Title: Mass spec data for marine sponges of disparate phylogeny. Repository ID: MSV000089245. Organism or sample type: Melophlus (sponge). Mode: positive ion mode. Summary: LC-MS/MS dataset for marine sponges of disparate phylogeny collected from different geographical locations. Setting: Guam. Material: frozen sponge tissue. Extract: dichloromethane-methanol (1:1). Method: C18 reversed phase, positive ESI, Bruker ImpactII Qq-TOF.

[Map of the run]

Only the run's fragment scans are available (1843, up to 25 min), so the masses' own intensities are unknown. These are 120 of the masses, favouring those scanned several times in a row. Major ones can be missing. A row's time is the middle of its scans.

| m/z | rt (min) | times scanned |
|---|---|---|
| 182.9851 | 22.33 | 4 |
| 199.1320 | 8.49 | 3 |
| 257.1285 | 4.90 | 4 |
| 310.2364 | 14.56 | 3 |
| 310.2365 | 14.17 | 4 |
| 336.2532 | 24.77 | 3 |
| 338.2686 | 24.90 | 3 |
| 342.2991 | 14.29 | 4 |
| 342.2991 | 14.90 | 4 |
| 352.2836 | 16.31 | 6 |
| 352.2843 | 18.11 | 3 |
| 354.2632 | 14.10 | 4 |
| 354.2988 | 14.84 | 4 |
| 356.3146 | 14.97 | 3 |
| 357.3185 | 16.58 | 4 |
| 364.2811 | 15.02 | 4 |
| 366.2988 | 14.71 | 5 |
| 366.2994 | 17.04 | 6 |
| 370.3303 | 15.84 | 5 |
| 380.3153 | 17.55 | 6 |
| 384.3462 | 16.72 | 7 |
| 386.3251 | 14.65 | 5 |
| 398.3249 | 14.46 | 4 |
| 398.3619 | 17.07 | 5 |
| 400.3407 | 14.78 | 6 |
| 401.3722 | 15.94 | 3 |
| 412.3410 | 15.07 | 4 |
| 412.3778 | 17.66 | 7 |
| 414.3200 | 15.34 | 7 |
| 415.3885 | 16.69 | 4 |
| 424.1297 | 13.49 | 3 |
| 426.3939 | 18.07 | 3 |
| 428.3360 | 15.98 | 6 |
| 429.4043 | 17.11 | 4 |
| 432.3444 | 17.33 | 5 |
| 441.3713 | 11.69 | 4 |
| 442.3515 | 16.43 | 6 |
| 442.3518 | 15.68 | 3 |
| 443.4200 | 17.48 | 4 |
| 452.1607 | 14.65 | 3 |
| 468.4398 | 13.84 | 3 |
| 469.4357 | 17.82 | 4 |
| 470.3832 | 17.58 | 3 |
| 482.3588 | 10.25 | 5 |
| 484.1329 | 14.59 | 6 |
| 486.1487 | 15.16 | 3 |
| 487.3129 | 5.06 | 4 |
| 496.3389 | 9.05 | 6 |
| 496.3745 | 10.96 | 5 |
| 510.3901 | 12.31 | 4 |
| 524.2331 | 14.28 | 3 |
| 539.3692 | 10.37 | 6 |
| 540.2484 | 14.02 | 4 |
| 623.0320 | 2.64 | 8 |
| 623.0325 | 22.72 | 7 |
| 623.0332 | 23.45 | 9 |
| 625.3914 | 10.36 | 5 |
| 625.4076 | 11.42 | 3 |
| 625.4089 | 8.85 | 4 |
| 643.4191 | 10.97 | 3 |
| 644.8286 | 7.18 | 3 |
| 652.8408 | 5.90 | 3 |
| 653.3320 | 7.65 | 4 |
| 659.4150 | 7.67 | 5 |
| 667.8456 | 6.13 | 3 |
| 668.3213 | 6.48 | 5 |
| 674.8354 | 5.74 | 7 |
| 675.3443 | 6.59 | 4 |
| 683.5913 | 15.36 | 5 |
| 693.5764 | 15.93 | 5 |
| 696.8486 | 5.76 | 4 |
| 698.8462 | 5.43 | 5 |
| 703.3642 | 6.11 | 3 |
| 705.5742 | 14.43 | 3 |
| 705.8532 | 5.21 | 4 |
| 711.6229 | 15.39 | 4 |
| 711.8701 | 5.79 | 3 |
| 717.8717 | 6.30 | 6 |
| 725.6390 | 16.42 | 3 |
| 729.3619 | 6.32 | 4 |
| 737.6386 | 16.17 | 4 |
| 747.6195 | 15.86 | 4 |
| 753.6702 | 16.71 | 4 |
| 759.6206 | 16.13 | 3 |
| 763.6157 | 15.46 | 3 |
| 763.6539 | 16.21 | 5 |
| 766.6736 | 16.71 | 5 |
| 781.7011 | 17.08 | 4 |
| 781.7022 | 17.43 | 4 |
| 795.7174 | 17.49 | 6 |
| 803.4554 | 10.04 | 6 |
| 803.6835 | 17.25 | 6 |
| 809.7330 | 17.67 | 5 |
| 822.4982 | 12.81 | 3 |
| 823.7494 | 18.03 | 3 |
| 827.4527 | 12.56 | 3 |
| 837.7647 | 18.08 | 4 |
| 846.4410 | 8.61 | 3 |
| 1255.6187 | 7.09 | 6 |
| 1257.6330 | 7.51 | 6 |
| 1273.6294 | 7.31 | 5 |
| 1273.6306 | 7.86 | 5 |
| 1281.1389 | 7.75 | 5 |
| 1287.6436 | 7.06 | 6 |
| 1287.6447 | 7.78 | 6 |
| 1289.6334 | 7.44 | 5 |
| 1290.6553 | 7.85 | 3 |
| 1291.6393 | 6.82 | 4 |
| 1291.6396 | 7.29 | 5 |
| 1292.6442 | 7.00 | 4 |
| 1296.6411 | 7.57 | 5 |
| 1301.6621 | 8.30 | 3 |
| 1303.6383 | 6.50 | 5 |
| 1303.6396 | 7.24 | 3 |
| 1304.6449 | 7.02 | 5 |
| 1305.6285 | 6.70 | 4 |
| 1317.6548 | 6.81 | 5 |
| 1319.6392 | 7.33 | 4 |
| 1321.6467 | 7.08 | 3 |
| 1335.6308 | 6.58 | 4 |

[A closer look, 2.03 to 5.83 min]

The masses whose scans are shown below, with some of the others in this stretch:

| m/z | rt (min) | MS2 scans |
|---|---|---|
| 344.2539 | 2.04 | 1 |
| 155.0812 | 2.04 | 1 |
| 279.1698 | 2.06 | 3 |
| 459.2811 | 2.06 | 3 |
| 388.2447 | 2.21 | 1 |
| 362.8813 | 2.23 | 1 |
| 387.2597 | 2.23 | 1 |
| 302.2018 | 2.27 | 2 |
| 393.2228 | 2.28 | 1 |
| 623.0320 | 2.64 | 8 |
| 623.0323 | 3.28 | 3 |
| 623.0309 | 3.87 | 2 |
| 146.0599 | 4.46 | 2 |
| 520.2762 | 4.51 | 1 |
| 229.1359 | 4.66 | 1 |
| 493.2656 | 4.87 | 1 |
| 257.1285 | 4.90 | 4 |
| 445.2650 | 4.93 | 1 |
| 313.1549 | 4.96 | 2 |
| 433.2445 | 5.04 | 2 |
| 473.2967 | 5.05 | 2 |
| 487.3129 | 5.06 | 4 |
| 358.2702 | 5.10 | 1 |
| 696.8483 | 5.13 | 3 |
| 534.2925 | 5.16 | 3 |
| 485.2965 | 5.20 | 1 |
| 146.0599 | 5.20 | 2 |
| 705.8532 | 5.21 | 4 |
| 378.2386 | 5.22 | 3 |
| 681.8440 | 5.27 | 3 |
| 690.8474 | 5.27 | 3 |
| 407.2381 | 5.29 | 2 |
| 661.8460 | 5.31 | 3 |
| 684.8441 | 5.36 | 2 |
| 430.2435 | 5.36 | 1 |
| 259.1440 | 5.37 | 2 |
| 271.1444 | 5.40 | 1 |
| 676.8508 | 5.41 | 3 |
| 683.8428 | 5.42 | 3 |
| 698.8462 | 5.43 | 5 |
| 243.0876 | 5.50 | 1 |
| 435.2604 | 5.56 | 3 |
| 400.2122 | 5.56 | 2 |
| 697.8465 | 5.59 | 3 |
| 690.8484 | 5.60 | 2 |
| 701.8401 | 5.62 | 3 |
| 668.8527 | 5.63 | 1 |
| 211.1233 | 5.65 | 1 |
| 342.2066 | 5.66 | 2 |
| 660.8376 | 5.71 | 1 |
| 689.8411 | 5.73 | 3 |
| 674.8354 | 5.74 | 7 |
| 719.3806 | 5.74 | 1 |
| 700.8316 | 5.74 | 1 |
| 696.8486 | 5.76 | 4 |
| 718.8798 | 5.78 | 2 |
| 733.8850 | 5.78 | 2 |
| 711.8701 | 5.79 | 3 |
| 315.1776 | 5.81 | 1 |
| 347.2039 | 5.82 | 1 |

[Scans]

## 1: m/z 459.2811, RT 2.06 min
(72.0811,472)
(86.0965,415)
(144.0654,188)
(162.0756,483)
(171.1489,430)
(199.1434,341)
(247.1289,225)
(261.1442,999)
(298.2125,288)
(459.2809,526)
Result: Best ion formula, uncertain: C21H39N4O7+. (p = 0.67).
Peaks:
- m/z 459.2809 precursor
- m/z 298.2125 C15H28N3O3+
- m/z 261.1442 C11H21N2O5+
- m/z 247.1289 C10H19N2O5+
- m/z 199.1434 C10H19N2O2+
- m/z 171.1489 C9H19N2O+
- m/z 162.0756 C6H12NO4+
- m/z 144.0654 C6H10NO3+
- m/z 86.0965 C5H12N+
- m/z 72.0811 C4H10N+

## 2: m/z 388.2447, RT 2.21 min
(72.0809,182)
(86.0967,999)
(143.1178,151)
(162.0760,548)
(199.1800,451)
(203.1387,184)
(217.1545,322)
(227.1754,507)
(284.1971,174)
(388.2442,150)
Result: Best ion formula, uncertain: C18H34N3O6+. (p = 0.57).
Peaks:
- m/z 388.2442 precursor
- m/z 284.1971 C14H26N3O3+
- m/z 227.1754 C12H23N2O2+
- m/z 217.1545 C10H21N2O3+
- m/z 203.1387 C9H19N2O3+
- m/z 199.1800 C11H23N2O+
- m/z 162.0760 C6H12NO4+
- m/z 143.1178 C7H15N2O+
- m/z 86.0967 C5H12N+
- m/z 72.0809 C4H10N+

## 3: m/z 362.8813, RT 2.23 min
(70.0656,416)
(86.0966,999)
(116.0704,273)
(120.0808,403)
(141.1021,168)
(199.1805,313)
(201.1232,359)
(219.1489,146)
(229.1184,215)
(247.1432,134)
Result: Fragments with one fitting formula: 141.1021 C7H13N2O+, 120.0808 C8H10N+, 116.0704 C5H10NO2+, 86.0966 C5H12N+, 70.0656 C4H8N+.

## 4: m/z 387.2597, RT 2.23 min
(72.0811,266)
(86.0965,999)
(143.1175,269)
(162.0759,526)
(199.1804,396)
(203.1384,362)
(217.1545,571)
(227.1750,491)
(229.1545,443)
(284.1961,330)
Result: Fragments with one fitting formula: 143.1175 C7H15N2O+, 86.0965 C5H12N+, 72.0811 C4H10N+. Tentative formulas, best first: C18H35N4O5+ 0.27.

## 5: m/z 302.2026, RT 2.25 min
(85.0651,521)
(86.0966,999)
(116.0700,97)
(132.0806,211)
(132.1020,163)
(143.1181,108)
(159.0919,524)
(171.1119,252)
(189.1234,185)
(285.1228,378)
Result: Fragments with one fitting formula: 143.1181 C7H15N2O+, 86.0966 C5H12N+, 85.0651 C5H9O+.

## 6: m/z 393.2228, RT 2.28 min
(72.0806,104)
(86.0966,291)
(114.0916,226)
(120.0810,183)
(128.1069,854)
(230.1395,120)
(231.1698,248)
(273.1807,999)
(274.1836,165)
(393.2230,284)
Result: Ion C17H33N2O8+, likely [M+H]+ of C17H32N2O8; structure open. (p = 0.86).
Peaks:
- m/z 393.2230 precursor
- m/z 273.1807 C13H25N2O4+
- m/z 231.1698 C11H23N2O3+
- m/z 128.1069 C7H14NO+
- m/z 120.0810 C8H10N+
- m/z 114.0916 C6H12NO+
- m/z 86.0966 C5H12N+
- m/z 72.0806 C4H10N+

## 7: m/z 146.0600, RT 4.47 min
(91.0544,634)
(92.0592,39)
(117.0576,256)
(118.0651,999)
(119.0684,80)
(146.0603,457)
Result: Ion formula C9H8NO+; adduct and structure open. (p = 1.00).
Peaks:
- m/z 146.0603 precursor
- m/z 118.0651 C8H8N+ (CO lost)
- m/z 117.0576 C8H7N+•
- m/z 91.0544 C7H7+ (C2HNO lost)

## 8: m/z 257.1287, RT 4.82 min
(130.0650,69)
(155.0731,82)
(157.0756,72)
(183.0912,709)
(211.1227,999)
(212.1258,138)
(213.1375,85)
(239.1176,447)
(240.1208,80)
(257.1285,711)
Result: Ion formula C15H17N2O2+; adduct and structure open. (p = 1.00).
Peaks:
- m/z 257.1285 precursor
- m/z 239.1176 C15H15N2O+ (H2O lost)
- m/z 213.1375 C14H17N2+ (CO2 lost)
- m/z 211.1227 C14H15N2+ (CH2O2 lost)
- m/z 183.0912 C12H11N2+ (C3H6O2 lost)
- m/z 157.0756 C10H9N2+
- m/z 130.0650 C9H8N+

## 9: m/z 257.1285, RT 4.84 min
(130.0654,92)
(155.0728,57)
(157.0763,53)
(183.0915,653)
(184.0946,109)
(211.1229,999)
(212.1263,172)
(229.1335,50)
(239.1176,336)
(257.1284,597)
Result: Ion formula C15H17N2O2+; adduct and structure open. (p = 1.00).
Peaks:
- m/z 257.1284 precursor
- m/z 239.1176 C15H15N2O+ (H2O lost)
- m/z 229.1335 C14H17N2O+ (CO lost)
- m/z 211.1229 C14H15N2+ (CH2O2 lost)
- m/z 183.0915 C12H11N2+ (C3H6O2 lost)
- m/z 157.0763 C10H9N2+
- m/z 130.0654 C9H8N+

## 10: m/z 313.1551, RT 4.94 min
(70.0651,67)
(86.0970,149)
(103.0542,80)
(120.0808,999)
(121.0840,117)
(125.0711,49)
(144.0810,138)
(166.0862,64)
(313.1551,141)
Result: [M+H]+ of C18H20N2O3: Phe-Phe, NC(Cc1ccccc1)C(=O)NC(Cc1ccccc1)C(=O)O, or an isomer much like it. (p = 0.93). Likely class: Carboxylic acids and derivatives.
Peaks:
- m/z 313.1551 precursor
- m/z 166.0862 C9H12NO2+
- m/z 144.0810 C10H10N+
- m/z 125.0711 C6H9N2O+
- m/z 120.0808 C8H10N+
- m/z 103.0542 C8H7+
- m/z 86.0970 C5H12N+
- m/z 70.0651 C4H8N+

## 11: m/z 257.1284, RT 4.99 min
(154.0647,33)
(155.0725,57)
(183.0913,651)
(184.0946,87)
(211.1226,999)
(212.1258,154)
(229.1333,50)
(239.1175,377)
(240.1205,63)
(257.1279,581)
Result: Ion formula C15H17N2O2+; adduct and structure open. (p = 1.00).
Peaks:
- m/z 257.1279 precursor
- m/z 239.1175 C15H15N2O+ (H2O lost)
- m/z 229.1333 C14H17N2O+ (CO lost)
- m/z 211.1226 C14H15N2+ (CH2O2 lost)
- m/z 183.0913 C12H11N2+ (C3H6O2 lost)

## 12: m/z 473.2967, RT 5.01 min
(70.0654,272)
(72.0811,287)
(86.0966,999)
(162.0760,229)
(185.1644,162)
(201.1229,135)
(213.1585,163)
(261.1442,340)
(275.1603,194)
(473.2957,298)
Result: Ion C22H41N4O7+, likely [M+H]+ of C22H40N4O7; structure open. (p = 0.94).
Peaks:
- m/z 473.2957 precursor
- m/z 275.1603 C12H23N2O5+
- m/z 261.1442 C11H21N2O5+
- m/z 213.1585 C11H21N2O2+
- m/z 201.1229 C9H17N2O3+
- m/z 185.1644 C10H21N2O+
- m/z 162.0760 C6H12NO4+
- m/z 86.0966 C5H12N+
- m/z 72.0811 C4H10N+
- m/z 70.0654 C4H8N+

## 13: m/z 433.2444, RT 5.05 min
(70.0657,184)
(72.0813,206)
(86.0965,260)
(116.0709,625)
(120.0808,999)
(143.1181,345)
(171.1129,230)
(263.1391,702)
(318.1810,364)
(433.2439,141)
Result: Ion C22H33N4O5+, likely [M+H]+ of C22H32N4O5; structure open. (p = 0.99). Likely class: Polypeptides.
Ranked candidates for C22H32N4O5 [M+H]+:
- CC(N)C(=O)NC(C(=O)NC(Cc1ccccc1)C(=O)N1CCCC1C(=O)O)C(C)C (in silico) 14%
- other 86%
Peaks:
- m/z 433.2439 precursor
- m/z 318.1810 C17H24N3O3+
- m/z 263.1391 C14H19N2O3+
- m/z 171.1129 C8H15N2O2+
- m/z 143.1181 C7H15N2O+
- m/z 120.0808 C8H10N+
- m/z 116.0709 C5H10NO2+
- m/z 86.0965 C5H12N+
- m/z 72.0813 C4H10N+
- m/z 70.0657 C4H8N+

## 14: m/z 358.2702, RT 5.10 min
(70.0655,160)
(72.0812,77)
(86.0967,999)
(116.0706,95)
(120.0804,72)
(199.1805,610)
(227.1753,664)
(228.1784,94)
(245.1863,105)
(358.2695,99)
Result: Ion C18H36N3O4+, likely [M+H]+ of C18H35N3O4; structure open. (p = 0.97).
Ranked candidates for C18H35N3O4 [M+H]+:
- Leu-leu-leu, CC(C)CC(N)C(=O)NC(CC(C)C)C(=O)NC(CC(C)C)C(=O)O 15%
- Ile-Ile-Ile, CCC(C)C(N)C(=O)NC(C(=O)NC(C(=O)O)C(C)CC)C(C)CC 4%
- other 81%
Peaks:
- m/z 358.2695 precursor
- m/z 245.1863 C12H25N2O3+
- m/z 227.1753 C12H23N2O2+
- m/z 199.1805 C11H23N2O+
- m/z 120.0804 C8H10N+
- m/z 116.0706 C5H10NO2+
- m/z 86.0967 C5H12N+
- m/z 72.0812 C4H10N+
- m/z 70.0655 C4H8N+

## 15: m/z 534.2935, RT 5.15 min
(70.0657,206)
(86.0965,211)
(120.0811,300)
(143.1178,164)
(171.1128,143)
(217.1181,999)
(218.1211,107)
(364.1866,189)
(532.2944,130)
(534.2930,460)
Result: Ion C26H40N5O7+, likely [M+H]+ of C26H39N5O7; structure open. (p = 0.99). Likely class: Polypeptides.
Peaks:
- m/z 534.2930 precursor
- m/z 364.1866 C18H26N3O5+
- m/z 217.1181 C9H17N2O4+
- m/z 171.1128 C8H15N2O2+
- m/z 143.1178 C7H15N2O+
- m/z 120.0811 C8H10N+
- m/z 86.0965 C5H12N+
- m/z 70.0657 C4H8N+

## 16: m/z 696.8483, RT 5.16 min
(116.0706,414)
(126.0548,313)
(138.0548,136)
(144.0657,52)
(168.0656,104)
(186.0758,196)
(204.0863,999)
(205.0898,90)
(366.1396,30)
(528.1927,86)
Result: Fragments with one fitting formula: 168.0656 C8H10NO3+, 144.0657 C6H10NO3+, 138.0548 C7H8NO2+, 126.0548 C6H8NO2+, 116.0706 C5H10NO2+.

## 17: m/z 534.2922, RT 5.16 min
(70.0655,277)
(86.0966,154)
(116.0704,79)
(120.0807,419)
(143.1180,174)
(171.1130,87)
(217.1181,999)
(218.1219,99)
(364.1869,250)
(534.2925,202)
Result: Ion C26H40N5O7+, likely [M+H]+ of C26H39N5O7; structure open. (p = 1.00).
Peaks:
- m/z 534.2925 precursor
- m/z 364.1869 C18H26N3O5+
- m/z 217.1181 C9H17N2O4+
- m/z 171.1130 C8H15N2O2+
- m/z 143.1180 C7H15N2O+
- m/z 120.0807 C8H10N+
- m/z 116.0704 C5H10NO2+
- m/z 86.0966 C5H12N+
- m/z 70.0655 C4H8N+

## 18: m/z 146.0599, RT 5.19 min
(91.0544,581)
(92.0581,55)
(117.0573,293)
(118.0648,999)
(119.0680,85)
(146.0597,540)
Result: Ion formula C9H8NO+; adduct and structure open. (p = 1.00).
Peaks:
- m/z 146.0597 precursor
- m/z 118.0648 C8H8N+ (CO lost)
- m/z 117.0573 C8H7N+•
- m/z 91.0544 C7H7+ (C2HNO lost)

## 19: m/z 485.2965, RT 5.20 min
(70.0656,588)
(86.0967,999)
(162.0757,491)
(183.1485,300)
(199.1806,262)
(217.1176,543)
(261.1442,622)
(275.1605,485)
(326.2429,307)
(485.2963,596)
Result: Fragments with one fitting formula: 86.0967 C5H12N+, 70.0656 C4H8N+.

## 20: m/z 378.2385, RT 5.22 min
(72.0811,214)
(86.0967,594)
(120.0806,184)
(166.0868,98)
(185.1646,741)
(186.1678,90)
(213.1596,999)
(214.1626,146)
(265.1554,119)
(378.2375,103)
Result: Ion C20H32N3O4+, likely [M+H]+ of C20H31N3O4; structure open. (p = 0.97). Likely class: Polypeptides.
Ranked candidates for C20H31N3O4 [M+H]+:
- Ile-Val-Phe, CCC(C)C(N)C(=O)NC(C(=O)NC(Cc1ccccc1)C(=O)O)C(C)C 44%
- Leu-Val-Phe, CC(C)CC(N)C(=O)NC(C(=O)NC(Cc1ccccc1)C(=O)O)C(C)C 4%
- Val-Ile-Phe, CCC(C)C(NC(=O)C(N)C(C)C)C(=O)NC(Cc1ccccc1)C(=O)O 3%
- other 49%
Peaks:
- m/z 378.2375 precursor
- m/z 265.1554 C17H19N3+•
- m/z 213.1596 C11H21N2O2+
- m/z 185.1646 C10H21N2O+
- m/z 166.0868 C9H12NO2+
- m/z 120.0806 C8H10N+
- m/z 86.0967 C5H12N+
- m/z 72.0811 C4H10N+

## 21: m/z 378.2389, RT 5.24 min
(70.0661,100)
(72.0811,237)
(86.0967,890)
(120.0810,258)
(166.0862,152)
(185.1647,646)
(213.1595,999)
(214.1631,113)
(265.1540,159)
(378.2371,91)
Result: Ion C20H32N3O4+, likely [M+H]+ of C20H31N3O4; structure open. (p = 0.98).
Ranked candidates for C20H31N3O4 [M+H]+:
- Ile-Val-Phe, CCC(C)C(N)C(=O)NC(C(=O)NC(Cc1ccccc1)C(=O)O)C(C)C 44%
- Leu-Val-Phe, CC(C)CC(N)C(=O)NC(C(=O)NC(Cc1ccccc1)C(=O)O)C(C)C 4%
- Val-Ile-Phe, CCC(C)C(NC(=O)C(N)C(C)C)C(=O)NC(Cc1ccccc1)C(=O)O 3%
- other 49%
Peaks:
- m/z 378.2371 precursor
- m/z 265.1540 C14H21N2O3+
- m/z 213.1595 C11H21N2O2+
- m/z 185.1647 C10H21N2O+
- m/z 166.0862 C9H12NO2+
- m/z 120.0810 C8H10N+
- m/z 86.0967 C5H12N+
- m/z 72.0811 C4H10N+

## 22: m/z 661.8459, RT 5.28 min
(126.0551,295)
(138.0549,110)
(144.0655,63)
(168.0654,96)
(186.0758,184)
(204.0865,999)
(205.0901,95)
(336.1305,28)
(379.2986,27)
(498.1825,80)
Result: Fragments with one fitting formula: 168.0654 C8H10NO3+, 144.0655 C6H10NO3+, 138.0549 C7H8NO2+, 126.0551 C6H8NO2+.

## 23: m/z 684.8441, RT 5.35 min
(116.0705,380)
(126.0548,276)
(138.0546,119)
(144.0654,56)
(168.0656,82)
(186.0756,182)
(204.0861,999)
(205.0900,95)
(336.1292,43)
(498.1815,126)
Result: Fragments with one fitting formula: 168.0656 C8H10NO3+, 144.0654 C6H10NO3+, 138.0546 C7H8NO2+, 126.0548 C6H8NO2+, 116.0705 C5H10NO2+.

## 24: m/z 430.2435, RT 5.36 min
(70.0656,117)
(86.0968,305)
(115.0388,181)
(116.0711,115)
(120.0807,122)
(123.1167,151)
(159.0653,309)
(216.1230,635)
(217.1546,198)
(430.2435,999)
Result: Best ion formula, uncertain: C21H36NO8+. (p = 0.58).
Ranked candidates for C21H35NO8 [M+H]+:
- CC1(C)CC(OC(=O)CCCC(=O)O)CC(C)(C)N1CCOC(=O)CCCC(=O)O (in silico) 14%
- other 86%
Peaks:
- m/z 430.2435 precursor
- m/z 216.1230 C10H18NO4+
- m/z 159.0653 C7H11O4+
- m/z 123.1167 C9H15+
- m/z 120.0807 C8H10N+
- m/z 116.0711 C5H10NO2+
- m/z 115.0388 C5H7O3+
- m/z 86.0968 C5H12N+
- m/z 70.0656 C4H8N+

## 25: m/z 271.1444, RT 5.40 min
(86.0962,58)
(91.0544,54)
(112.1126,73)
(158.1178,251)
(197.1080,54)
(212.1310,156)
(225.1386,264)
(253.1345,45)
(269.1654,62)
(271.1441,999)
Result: Mass differences fit H2O to 253.1345, CH2O2 to 225.1386. Tentative formulas, best first: C16H19N2O2+ 0.67. The first would be C16H18N2O2 as [M+H]+. Assuming C16H19N2O2+: fragment formulas: 225.1386 C15H17N2+, 112.1126 C7H14N+, 91.0544 C7H7+, 86.0962 C5H12N+.

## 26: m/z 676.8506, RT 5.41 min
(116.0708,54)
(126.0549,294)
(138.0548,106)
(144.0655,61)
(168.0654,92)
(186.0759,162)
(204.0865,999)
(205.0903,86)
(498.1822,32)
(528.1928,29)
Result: Fragments with one fitting formula: 168.0654 C8H10NO3+, 144.0655 C6H10NO3+, 138.0548 C7H8NO2+, 126.0549 C6H8NO2+, 116.0708 C5H10NO2+.

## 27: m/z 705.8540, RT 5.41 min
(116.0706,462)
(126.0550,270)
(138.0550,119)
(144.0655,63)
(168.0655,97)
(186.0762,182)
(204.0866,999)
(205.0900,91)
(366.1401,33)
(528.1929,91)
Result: Fragments with one fitting formula: 168.0655 C8H10NO3+, 144.0655 C6H10NO3+, 138.0550 C7H8NO2+, 126.0550 C6H8NO2+, 116.0706 C5H10NO2+.

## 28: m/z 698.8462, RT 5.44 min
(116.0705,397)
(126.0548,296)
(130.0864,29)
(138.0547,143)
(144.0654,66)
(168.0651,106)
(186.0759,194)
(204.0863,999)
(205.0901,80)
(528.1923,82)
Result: Fragments with one fitting formula: 168.0651 C8H10NO3+, 144.0654 C6H10NO3+, 138.0547 C7H8NO2+, 126.0548 C6H8NO2+, 116.0705 C5H10NO2+.

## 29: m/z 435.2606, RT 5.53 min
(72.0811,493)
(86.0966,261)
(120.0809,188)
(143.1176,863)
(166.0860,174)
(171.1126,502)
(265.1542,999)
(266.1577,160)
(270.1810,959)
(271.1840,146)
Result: Ion C22H35N4O5+, likely [M+H]+ of C22H34N4O5; structure open. (p = 0.99).
Peaks:
- m/z 270.1810 C13H24N3O3+
- m/z 265.1542 C14H21N2O3+
- m/z 171.1126 C8H15N2O2+
- m/z 166.0860 C9H12NO2+
- m/z 143.1176 C7H15N2O+
- m/z 120.0809 C8H10N+
- m/z 86.0966 C5H12N+
- m/z 72.0811 C4H10N+

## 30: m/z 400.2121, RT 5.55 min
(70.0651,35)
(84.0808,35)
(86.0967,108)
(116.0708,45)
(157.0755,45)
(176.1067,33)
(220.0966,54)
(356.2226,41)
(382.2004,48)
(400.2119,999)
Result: Mass differences fit H2O to 382.2004, CO2 to 356.2226. Fragments with one fitting formula: 157.0755 C10H9N2+, 116.0708 C5H10NO2+, 86.0967 C5H12N+, 84.0808 C5H10N+, 70.0651 C4H8N+.

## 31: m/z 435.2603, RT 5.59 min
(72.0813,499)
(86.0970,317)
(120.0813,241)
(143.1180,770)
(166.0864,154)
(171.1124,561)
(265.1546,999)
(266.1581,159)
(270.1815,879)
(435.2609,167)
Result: Ion C22H35N4O5+, likely [M+H]+ of C22H34N4O5; structure open. (p = 1.00). Likely class: Polypeptides.
Peaks:
- m/z 435.2609 precursor
- m/z 270.1815 C13H24N3O3+
- m/z 265.1546 C14H21N2O3+
- m/z 171.1124 C8H15N2O2+
- m/z 166.0864 C9H12NO2+
- m/z 143.1180 C7H15N2O+
- m/z 120.0813 C8H10N+
- m/z 86.0970 C5H12N+
- m/z 72.0813 C4H10N+

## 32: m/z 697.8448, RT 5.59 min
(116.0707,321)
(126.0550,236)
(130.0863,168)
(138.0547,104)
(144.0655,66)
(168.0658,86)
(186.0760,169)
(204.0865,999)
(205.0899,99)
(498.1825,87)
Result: Fragments with one fitting formula: 168.0658 C8H10NO3+, 144.0655 C6H10NO3+, 138.0547 C7H8NO2+, 130.0863 C6H12NO2+, 126.0550 C6H8NO2+, 116.0707 C5H10NO2+.

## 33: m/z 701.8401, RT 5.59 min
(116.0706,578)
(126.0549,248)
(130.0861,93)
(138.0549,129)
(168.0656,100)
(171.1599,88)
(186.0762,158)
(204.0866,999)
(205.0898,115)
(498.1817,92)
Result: Fragments with one fitting formula: 171.1599 C8H19N4+, 168.0656 C8H10NO3+, 138.0549 C7H8NO2+, 130.0861 C6H12NO2+, 126.0549 C6H8NO2+, 116.0706 C5H10NO2+.

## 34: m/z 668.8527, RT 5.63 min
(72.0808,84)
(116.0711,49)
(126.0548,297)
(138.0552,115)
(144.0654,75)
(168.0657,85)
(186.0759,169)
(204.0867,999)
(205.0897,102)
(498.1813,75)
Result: Fragments with one fitting formula: 168.0657 C8H10NO3+, 144.0654 C6H10NO3+, 138.0552 C7H8NO2+, 126.0548 C6H8NO2+, 72.0808 C4H10N+.

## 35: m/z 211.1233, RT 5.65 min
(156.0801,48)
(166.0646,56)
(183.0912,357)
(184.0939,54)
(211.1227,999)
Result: Best ion formula, uncertain: C14H15N2+. (p = 0.81).
Peaks:
- m/z 211.1227 precursor
- m/z 183.0912 C12H11N2+ (C2H4 lost)
- m/z 166.0646 C12H8N+ (C2H7N lost)
- m/z 156.0801 C11H10N+ (C3H5N lost)

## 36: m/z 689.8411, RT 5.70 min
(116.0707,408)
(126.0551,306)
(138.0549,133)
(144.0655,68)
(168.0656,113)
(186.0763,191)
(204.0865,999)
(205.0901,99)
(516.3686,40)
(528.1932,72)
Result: Fragments with one fitting formula: 168.0656 C8H10NO3+, 144.0655 C6H10NO3+, 138.0549 C7H8NO2+, 126.0551 C6H8NO2+, 116.0707 C5H10NO2+.

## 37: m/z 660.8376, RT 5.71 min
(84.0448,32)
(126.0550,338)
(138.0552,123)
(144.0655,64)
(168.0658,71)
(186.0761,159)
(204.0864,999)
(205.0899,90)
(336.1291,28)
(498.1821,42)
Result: Fragments with one fitting formula: 168.0658 C8H10NO3+, 144.0655 C6H10NO3+, 138.0552 C7H8NO2+, 126.0550 C6H8NO2+.

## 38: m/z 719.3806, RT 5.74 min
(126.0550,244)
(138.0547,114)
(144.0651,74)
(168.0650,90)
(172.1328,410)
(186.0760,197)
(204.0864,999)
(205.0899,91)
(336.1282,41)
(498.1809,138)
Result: Fragments with one fitting formula: 172.1328 C9H18NO2+, 144.0651 C6H10NO3+, 138.0547 C7H8NO2+, 126.0550 C6H8NO2+.

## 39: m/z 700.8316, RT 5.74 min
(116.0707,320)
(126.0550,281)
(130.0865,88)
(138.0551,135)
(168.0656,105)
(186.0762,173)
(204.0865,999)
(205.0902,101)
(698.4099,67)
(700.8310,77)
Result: Fragments with one fitting formula: 168.0656 C8H10NO3+, 138.0551 C7H8NO2+, 130.0865 C6H12NO2+, 126.0550 C6H8NO2+, 116.0707 C5H10NO2+.

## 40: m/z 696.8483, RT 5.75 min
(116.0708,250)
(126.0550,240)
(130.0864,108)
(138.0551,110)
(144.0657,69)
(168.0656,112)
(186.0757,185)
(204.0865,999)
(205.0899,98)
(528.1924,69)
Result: Fragments with one fitting formula: 168.0656 C8H10NO3+, 144.0657 C6H10NO3+, 138.0551 C7H8NO2+, 130.0864 C6H12NO2+, 126.0550 C6H8NO2+, 116.0708 C5H10NO2+.

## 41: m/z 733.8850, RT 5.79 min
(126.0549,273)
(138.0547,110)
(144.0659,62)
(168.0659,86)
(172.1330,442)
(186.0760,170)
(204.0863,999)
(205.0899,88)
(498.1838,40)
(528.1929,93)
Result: Fragments with one fitting formula: 172.1330 C9H18NO2+, 168.0659 C8H10NO3+, 144.0659 C6H10NO3+, 138.0547 C7H8NO2+, 126.0549 C6H8NO2+.

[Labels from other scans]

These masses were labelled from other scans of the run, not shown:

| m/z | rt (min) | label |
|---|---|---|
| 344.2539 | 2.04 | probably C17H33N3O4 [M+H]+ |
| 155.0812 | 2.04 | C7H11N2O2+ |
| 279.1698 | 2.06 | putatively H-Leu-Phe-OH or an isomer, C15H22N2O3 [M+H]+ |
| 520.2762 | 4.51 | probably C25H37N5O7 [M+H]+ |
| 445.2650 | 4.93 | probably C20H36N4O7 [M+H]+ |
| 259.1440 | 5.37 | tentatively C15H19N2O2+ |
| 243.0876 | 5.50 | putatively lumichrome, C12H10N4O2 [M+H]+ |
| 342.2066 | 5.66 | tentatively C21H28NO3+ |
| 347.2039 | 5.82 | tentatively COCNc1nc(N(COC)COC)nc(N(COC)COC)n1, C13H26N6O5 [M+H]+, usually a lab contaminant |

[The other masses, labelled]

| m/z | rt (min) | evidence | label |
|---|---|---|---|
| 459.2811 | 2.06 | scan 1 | tentatively C21H39N4O7+ |
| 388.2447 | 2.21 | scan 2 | tentatively C18H34N3O6+ |
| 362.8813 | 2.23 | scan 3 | unknown |
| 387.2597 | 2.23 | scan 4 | unknown |
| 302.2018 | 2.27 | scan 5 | unknown |
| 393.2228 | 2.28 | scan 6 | probably C17H32N2O8 [M+H]+ |
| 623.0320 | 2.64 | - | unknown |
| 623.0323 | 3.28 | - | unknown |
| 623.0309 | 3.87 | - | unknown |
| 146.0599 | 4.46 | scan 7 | C9H8NO+ |
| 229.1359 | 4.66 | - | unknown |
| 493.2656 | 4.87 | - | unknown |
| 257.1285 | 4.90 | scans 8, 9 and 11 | C15H17N2O2+ |
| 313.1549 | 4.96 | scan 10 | Phe-Phe or an isomer, C18H20N2O3 [M+H]+ |
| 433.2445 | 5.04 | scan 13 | probably C22H32N4O5 [M+H]+ |
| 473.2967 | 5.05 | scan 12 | probably C22H40N4O7 [M+H]+ |
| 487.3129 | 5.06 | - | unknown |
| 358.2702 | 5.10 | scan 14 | probably C18H35N3O4 [M+H]+ |
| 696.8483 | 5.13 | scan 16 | unknown |
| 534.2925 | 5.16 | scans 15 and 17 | probably C26H39N5O7 [M+H]+ |
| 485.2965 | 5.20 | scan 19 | unknown |
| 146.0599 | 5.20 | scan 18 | C9H8NO+ |
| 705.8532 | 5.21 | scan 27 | unknown |
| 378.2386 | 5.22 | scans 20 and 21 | probably C20H31N3O4 [M+H]+ |
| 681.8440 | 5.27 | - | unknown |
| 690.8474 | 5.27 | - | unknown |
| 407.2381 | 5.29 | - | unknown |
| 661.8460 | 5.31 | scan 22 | unknown |
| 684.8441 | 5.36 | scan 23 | unknown |
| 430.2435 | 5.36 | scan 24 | tentatively C21H36NO8+ |
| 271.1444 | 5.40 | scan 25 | unknown |
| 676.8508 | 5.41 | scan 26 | unknown |
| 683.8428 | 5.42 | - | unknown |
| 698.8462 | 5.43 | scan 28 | unknown |
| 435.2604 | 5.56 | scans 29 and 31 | probably C22H34N4O5 [M+H]+ |
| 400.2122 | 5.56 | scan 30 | unknown |
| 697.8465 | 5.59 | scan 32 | unknown |
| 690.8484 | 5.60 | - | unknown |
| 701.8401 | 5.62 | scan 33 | unknown |
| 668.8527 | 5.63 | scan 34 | unknown |
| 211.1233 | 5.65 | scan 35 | tentatively C14H15N2+ |
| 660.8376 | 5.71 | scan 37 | unknown |
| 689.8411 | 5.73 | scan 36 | unknown |
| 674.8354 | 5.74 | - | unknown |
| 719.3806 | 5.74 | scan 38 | unknown |
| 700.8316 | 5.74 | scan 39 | unknown |
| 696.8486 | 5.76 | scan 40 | unknown |
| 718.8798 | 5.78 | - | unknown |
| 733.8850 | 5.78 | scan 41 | unknown |
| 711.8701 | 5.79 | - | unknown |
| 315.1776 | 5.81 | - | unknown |